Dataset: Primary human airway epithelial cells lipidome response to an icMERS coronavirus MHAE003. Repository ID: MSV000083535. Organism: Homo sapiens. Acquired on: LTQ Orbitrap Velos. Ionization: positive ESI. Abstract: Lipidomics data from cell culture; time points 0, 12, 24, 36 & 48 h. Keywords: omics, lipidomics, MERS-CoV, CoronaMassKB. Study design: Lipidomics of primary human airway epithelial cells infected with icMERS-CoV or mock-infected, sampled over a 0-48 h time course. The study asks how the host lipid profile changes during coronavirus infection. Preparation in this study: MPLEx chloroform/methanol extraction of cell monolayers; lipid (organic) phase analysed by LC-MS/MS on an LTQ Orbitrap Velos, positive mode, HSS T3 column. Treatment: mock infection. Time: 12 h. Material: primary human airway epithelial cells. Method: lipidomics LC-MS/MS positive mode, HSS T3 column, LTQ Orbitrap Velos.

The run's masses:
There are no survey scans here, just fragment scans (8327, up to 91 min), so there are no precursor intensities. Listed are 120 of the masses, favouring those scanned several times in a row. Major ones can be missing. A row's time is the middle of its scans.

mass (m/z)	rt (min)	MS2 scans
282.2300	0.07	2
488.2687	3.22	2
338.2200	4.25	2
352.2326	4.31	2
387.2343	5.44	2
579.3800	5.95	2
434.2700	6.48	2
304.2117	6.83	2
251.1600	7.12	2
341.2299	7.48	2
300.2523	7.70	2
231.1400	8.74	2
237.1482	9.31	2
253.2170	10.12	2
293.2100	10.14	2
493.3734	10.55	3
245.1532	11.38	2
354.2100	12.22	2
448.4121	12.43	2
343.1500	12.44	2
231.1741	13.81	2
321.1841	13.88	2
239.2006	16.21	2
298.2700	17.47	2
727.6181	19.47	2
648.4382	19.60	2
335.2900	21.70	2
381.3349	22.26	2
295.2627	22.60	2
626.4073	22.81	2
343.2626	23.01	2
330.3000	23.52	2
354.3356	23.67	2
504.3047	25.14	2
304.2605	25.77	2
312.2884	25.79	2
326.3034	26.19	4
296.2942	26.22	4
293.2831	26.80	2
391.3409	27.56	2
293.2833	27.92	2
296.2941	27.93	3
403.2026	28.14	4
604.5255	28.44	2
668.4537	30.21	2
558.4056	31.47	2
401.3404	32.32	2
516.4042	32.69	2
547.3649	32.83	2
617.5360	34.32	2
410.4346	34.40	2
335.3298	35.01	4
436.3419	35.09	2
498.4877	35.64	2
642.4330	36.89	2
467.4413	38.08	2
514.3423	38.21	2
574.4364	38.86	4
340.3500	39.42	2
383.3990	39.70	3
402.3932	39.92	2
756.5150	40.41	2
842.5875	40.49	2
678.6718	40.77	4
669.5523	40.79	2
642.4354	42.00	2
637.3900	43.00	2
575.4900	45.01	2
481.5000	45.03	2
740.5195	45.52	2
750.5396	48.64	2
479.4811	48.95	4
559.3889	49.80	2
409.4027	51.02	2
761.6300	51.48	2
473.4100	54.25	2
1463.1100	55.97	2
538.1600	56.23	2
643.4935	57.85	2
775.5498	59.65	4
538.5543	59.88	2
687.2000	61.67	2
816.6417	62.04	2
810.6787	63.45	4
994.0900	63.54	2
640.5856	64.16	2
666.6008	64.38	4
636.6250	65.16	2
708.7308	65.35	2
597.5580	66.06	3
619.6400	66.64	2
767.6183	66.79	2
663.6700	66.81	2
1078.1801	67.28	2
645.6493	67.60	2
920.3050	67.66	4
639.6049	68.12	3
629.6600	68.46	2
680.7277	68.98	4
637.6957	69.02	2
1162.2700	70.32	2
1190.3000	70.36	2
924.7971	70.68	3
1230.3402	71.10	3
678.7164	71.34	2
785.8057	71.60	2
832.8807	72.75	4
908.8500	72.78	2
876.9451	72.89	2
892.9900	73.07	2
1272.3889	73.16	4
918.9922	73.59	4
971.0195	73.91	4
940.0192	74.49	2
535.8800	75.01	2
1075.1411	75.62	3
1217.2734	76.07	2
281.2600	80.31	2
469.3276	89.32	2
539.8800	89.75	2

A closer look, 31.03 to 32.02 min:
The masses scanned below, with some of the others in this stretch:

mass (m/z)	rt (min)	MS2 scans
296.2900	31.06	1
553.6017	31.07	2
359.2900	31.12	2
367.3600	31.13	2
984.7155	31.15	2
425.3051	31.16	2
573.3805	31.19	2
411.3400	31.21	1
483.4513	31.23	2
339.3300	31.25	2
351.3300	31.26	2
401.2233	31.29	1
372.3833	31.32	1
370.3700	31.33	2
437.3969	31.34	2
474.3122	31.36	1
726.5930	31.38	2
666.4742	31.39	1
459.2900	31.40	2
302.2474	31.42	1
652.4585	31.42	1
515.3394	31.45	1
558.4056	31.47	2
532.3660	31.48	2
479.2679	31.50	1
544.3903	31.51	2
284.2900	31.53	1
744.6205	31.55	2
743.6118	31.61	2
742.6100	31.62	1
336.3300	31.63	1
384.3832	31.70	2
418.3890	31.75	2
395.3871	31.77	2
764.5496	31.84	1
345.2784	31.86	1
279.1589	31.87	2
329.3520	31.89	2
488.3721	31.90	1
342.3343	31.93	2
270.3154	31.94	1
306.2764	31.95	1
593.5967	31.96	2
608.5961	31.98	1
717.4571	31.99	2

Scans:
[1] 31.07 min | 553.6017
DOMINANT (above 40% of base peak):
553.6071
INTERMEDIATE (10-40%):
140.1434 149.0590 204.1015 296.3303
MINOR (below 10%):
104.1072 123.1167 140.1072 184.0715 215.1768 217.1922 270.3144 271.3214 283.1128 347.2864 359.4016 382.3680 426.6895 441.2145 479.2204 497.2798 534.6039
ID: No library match. No formula scored well. Small ions: 140.1434 C9H18N+, 140.1072 C8H14NO+, 123.1167 C9H15+, 104.1072 C5H14NO+. Possible markers: 104.1072 (choline).

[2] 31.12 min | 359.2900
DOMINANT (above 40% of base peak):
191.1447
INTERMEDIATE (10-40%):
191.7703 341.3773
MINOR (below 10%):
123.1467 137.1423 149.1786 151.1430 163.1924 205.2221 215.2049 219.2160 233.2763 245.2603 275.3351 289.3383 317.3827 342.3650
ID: Best ion formula, uncertain: C22H40NaO2+. Another ion of the same compound would help confirm this.

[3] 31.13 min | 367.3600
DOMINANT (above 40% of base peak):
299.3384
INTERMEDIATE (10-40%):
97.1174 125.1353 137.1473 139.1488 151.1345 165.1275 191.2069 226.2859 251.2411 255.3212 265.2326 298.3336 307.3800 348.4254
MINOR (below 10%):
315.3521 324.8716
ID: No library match. No formula scored well. Small ions: 165.1275 C11H17O+, 139.1488 C10H19+.

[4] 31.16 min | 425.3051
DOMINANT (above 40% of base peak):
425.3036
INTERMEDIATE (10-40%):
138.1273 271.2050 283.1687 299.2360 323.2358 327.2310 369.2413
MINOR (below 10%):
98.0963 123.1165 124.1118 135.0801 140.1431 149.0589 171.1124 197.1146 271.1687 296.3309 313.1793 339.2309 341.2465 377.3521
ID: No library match. No formula scored well. Losses from the precursor: C4H8 to 369.2413. Small ions: 140.1431 C9H18N+, 138.1273 C9H16N+, 124.1118 C8H14N+, 123.1165 C9H15+, 98.0963 C6H12N+.

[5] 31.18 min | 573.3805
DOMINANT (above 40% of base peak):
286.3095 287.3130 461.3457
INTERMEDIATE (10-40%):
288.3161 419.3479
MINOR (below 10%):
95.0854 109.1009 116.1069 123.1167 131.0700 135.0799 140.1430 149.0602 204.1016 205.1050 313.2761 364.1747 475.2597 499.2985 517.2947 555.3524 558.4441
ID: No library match. No formula scored well. Small ions: 109.1009 C8H13+, 95.0854 C7H11+.

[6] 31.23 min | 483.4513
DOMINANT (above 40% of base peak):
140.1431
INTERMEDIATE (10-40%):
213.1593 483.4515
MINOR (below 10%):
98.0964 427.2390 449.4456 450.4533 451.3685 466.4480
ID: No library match. Candidate ion formulas, none certain: C29H59N2O3+, score 0.24. Small ions: 140.1431 C9H18N+.

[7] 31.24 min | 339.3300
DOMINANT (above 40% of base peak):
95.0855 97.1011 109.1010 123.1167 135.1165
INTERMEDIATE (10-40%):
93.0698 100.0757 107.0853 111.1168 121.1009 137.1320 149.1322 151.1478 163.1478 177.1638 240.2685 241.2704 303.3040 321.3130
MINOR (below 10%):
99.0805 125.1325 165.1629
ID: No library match. No formula scored well. Small ions: 137.1320 C10H17+, 135.1165 C10H15+, 125.1325 C9H17+, 123.1167 C9H15+, 121.1009 C9H13+, 111.1168 C8H15+, 109.1010 C8H13+, 107.0853 C8H11+, 100.0757 C5H10NO+, 99.0805 C6H11O+, 97.1011 C7H13+, 95.0855 C7H11+, 93.0698 C7H9+.

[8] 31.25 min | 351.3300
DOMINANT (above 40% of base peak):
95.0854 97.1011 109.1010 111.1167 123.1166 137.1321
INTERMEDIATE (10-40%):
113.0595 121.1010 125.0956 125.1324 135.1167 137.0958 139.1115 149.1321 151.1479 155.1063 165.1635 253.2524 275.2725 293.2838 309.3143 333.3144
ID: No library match. No formula scored well. Small ions: 151.1479 C11H19+, 149.1321 C11H17+, 137.1321 C10H17+, 135.1167 C10H15+, 125.1324 C9H17+, 123.1166 C9H15+, 121.1010 C9H13+, 111.1167 C8H15+, 109.1010 C8H13+, 97.1011 C7H13+, 95.0854 C7H11+.

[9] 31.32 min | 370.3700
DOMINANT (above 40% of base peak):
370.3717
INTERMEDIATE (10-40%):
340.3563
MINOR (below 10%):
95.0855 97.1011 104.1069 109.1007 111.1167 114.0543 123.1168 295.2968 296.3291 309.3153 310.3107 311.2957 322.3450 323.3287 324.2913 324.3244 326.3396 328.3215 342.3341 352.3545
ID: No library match. No formula scored well. Losses from the precursor: C3H9N to 311.2957. Small ions: 123.1168 C9H15+, 114.0543 C5H8NO2+, 111.1167 C8H15+, 109.1007 C8H13+, 104.1069 C5H14NO+, 97.1011 C7H13+, 95.0855 C7H11+. Possible markers: 104.1069 (choline).

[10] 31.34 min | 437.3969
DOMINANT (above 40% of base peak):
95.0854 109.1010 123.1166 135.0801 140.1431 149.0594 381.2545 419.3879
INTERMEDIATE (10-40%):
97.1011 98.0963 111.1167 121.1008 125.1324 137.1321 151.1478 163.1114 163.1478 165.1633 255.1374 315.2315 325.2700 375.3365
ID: Best ion formula, uncertain: C28H53O3+.
Assigned peaks:
- m/z 95.0854 C7H11+
- m/z 97.1011 C7H13+
- m/z 109.1010 C8H13+
- m/z 111.1167 C8H15+
- m/z 121.1008 C9H13+
- m/z 123.1166 C9H15+
- m/z 125.1324 C9H17+
- m/z 135.0801 C9H11O+
- m/z 137.1321 C10H17+
- m/z 151.1478 C11H19+
- m/z 163.1114 C11H15O+
- m/z 163.1478 C12H19+
- m/z 165.1633 C12H21+
- m/z 419.3879 C28H51O2+ (H2O lost)

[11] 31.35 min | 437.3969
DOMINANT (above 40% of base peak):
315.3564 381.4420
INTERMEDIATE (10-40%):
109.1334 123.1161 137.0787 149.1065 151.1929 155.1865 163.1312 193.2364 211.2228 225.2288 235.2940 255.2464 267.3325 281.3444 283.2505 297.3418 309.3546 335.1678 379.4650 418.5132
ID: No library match. No formula scored well. Small ions: 149.1065 C9H13N2+, 123.1161 C9H15+.

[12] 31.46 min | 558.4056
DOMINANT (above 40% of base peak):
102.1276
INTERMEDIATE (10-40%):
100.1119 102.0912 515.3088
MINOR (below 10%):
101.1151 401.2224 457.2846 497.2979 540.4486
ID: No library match. Candidate ion formulas, none certain: C34H57NO3P+, score 0.12. Small ions: 102.1276 C6H16N+, 100.1119 C6H14N+.

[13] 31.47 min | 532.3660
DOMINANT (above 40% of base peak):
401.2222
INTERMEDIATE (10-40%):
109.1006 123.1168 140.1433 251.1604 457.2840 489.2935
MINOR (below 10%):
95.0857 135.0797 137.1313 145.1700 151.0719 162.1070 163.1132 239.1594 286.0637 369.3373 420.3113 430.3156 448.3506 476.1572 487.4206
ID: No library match. No formula scored well. Small ions: 145.1700 C8H21N2+, 140.1433 C9H18N+, 123.1168 C9H15+, 109.1006 C8H13+, 95.0857 C7H11+.

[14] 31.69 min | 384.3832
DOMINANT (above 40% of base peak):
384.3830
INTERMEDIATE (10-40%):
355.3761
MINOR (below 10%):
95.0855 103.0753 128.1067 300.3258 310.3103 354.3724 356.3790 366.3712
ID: Best ion formula, uncertain: C24H50NO2+.

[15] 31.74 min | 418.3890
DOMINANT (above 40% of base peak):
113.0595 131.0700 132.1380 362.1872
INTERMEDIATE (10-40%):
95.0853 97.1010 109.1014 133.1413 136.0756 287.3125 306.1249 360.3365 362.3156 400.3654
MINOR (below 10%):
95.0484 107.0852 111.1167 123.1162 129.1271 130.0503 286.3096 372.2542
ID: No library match. No formula scored well. Small ions: 132.1380 C7H18NO+, 130.0503 C5H8NO3+, 123.1162 C9H15+, 111.1167 C8H15+, 109.1014 C8H13+, 107.0852 C8H11+, 97.1010 C7H13+, 95.0853 C7H11+.

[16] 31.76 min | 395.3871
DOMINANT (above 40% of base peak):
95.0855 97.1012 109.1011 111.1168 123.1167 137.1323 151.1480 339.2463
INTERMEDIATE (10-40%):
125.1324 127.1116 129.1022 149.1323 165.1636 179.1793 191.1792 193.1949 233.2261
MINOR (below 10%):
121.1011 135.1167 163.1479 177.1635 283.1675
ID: Ion C26H51O2+; neutral C26H50O2, RDBE 2; structure open.
Assigned peaks:
- m/z 95.0855 C7H11+
- m/z 97.1012 C7H13+
- m/z 109.1011 C8H13+
- m/z 111.1168 C8H15+
- m/z 121.1011 C9H13+
- m/z 123.1167 C9H15+
- m/z 125.1324 C9H17+
- m/z 127.1116 C8H15O+
- m/z 135.1167 C10H15+
- m/z 137.1323 C10H17+
- m/z 149.1323 C11H17+
- m/z 151.1480 C11H19+
- m/z 163.1479 C12H19+
- m/z 165.1636 C12H21+
- m/z 177.1635 C13H21+
- m/z 179.1793 C13H23+
- m/z 191.1792 C14H23+
- m/z 193.1949 C14H25+

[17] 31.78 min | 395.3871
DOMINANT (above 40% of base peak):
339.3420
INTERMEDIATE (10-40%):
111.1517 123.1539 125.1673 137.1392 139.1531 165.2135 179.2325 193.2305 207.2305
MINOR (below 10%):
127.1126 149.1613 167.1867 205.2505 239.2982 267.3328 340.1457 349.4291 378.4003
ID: Ion formula C26H51O2+; adduct and structure open. This scan alone may not settle the call. Some main peaks are unassigned, so the spectrum may be mixed.

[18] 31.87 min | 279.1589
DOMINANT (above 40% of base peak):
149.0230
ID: [M+H]+ of C16H22O4; a weak lead is Dibutyl phthalate, CCCCOC(=O)c1ccccc1C(=O)OCCCC or something close to it. Class: Benzene and substituted derivatives.
Assigned peaks:
- m/z 149.0230 C8H5O3+ (C8H18O lost)

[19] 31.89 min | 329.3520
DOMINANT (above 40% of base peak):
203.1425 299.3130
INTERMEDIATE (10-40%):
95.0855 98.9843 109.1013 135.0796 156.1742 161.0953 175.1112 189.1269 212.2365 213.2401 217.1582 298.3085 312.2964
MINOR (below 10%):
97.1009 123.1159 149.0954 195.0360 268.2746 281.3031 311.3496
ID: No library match. No formula scored well. Small ions: 156.1742 C10H22N+, 123.1159 C9H15+, 109.1013 C8H13+, 97.1009 C7H13+, 95.0855 C7H11+.

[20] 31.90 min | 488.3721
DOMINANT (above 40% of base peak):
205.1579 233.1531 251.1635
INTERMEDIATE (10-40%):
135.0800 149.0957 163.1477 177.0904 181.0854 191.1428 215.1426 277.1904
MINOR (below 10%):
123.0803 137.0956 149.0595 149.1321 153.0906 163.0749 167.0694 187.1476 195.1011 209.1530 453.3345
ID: C30H50NO4+; most likely C30H46O4 as [M+NH4]+. No structure assigned.
Assigned peaks:
- m/z 123.0803 C8H11O+
- m/z 135.0800 C9H11O+
- m/z 137.0956 C9H13O+
- m/z 149.0595 C9H9O2+
- m/z 149.0957 C10H13O+
- m/z 149.1321 C11H17+
- m/z 153.0906 C9H13O2+
- m/z 163.0749 C10H11O2+
- m/z 163.1477 C12H19+
- m/z 167.0694 C9H11O3+
- m/z 177.0904 C11H13O2+
- m/z 181.0854 C10H13O3+
- m/z 187.1476 C14H19+
- m/z 191.1428 C13H19O+
- m/z 195.1011 C11H15O3+
- m/z 205.1579 C14H21O+
- m/z 209.1530 C13H21O2+
- m/z 215.1426 C15H19O+
- m/z 233.1531 C15H21O2+
- m/z 251.1635 C15H23O3+
- m/z 453.3345 C30H45O3+ (H2O + NH3 lost)

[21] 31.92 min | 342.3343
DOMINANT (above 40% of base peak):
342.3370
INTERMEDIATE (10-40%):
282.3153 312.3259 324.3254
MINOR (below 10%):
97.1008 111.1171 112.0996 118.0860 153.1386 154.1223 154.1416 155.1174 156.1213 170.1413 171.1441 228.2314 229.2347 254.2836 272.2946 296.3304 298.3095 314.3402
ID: Best ion formula, uncertain: C21H44NO2+.
Assigned peaks:
- m/z 97.1008 C7H13+
- m/z 111.1171 C8H15+
- m/z 118.0860 C5H12NO2+
- m/z 154.1223 C9H16NO+
- m/z 228.2314 C14H30NO+ (C7H14O lost)
- m/z 254.2836 C17H36N+ (C4H8O2 lost)
- m/z 272.2946 C17H38NO+ (C4H6O lost)
- m/z 282.3153 C19H40N+ (C2H4O2 lost)
- m/z 296.3304 C20H42N+ (CH2O2 lost)
- m/z 298.3095 C19H40NO+ (C2H4O lost)
- m/z 312.3259 C20H42NO+ (CH2O lost)
- m/z 314.3402 C20H44NO+ (CO lost)
- m/z 324.3254 C21H42NO+ (H2O lost)
- m/z 342.3370 C21H44NO2+ precursor

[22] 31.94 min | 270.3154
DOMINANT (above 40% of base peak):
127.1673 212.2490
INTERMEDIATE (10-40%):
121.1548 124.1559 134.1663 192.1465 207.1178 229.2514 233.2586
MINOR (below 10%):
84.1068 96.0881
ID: Ion formula C18H40N+; adduct and structure open.

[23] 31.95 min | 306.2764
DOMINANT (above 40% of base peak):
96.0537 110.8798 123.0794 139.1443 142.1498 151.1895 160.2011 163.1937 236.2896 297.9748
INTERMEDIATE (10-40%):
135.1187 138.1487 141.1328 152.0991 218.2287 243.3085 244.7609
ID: Best ion formula, uncertain: C18H37NNaO+. Another ion of the same compound would help confirm this. Some main peaks are unassigned, so the spectrum may be mixed.

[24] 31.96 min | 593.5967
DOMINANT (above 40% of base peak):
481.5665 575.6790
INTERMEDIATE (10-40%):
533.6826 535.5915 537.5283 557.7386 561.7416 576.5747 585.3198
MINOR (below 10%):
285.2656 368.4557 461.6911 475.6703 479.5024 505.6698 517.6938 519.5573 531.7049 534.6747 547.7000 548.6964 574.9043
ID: Reads as inorganic or metal-containing ion.

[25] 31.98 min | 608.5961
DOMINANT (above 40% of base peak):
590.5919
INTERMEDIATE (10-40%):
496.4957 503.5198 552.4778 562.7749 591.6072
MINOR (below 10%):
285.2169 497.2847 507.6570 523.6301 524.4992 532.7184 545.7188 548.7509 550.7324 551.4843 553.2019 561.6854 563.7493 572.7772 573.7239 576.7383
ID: Best ion formula, uncertain: C39H78NO3+.

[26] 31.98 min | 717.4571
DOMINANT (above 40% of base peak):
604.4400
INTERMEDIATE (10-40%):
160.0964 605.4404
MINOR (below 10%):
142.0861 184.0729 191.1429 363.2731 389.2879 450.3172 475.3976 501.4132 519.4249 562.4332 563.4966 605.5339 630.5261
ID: Best ion formula, uncertain: C42H61N4O6+. This scan alone may not settle the call.

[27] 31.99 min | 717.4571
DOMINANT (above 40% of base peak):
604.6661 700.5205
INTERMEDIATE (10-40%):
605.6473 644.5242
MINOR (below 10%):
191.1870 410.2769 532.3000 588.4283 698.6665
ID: Best ion formula, uncertain: C42H61N4O6+. This scan alone may not settle the call. Some main peaks are unassigned, so the spectrum may be mixed.

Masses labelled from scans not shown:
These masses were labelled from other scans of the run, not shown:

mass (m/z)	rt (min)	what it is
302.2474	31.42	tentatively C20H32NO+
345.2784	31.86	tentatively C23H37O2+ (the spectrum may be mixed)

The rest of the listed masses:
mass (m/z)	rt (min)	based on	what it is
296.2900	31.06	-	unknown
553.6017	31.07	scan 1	unknown
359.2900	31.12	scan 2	tentatively C22H40NaO2+
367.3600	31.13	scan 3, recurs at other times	unknown (perhaps background, or a peak's tail)
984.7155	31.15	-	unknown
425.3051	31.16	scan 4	unknown
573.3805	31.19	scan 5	unknown
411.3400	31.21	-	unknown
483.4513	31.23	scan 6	unknown
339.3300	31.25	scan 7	unknown
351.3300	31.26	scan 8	unknown
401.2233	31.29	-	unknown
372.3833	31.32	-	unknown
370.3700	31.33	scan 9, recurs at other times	unknown (perhaps background, or a peak's tail)
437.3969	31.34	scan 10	tentatively C28H53O3+
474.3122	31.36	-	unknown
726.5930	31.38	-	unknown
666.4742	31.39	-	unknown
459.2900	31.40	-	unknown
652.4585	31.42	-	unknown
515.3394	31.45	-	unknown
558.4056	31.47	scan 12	unknown
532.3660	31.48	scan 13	unknown
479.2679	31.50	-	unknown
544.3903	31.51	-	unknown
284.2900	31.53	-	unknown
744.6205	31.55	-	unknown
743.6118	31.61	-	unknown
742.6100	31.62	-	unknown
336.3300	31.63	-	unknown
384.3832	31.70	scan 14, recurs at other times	tentatively C24H50NO2+ (perhaps background, or a peak's tail)
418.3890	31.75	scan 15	unknown
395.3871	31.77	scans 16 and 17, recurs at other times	C26H51O2+ (perhaps background, or a peak's tail)
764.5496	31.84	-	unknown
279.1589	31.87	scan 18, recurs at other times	tentatively Dibutyl phthalate or an isomer, C16H22O4 [M+H]+, usually a lab contaminant (perhaps background, or a peak's tail)
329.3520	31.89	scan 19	unknown
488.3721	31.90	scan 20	probably C30H46O4 [M+NH4]+
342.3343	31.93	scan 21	tentatively C21H44NO2+
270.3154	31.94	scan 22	probably C18H40N+
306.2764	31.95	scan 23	tentatively C18H37NNaO+ (the spectrum may be mixed)
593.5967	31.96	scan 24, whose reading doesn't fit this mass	unknown
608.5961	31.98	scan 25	tentatively C39H78NO3+
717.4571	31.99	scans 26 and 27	tentatively C42H61N4O6+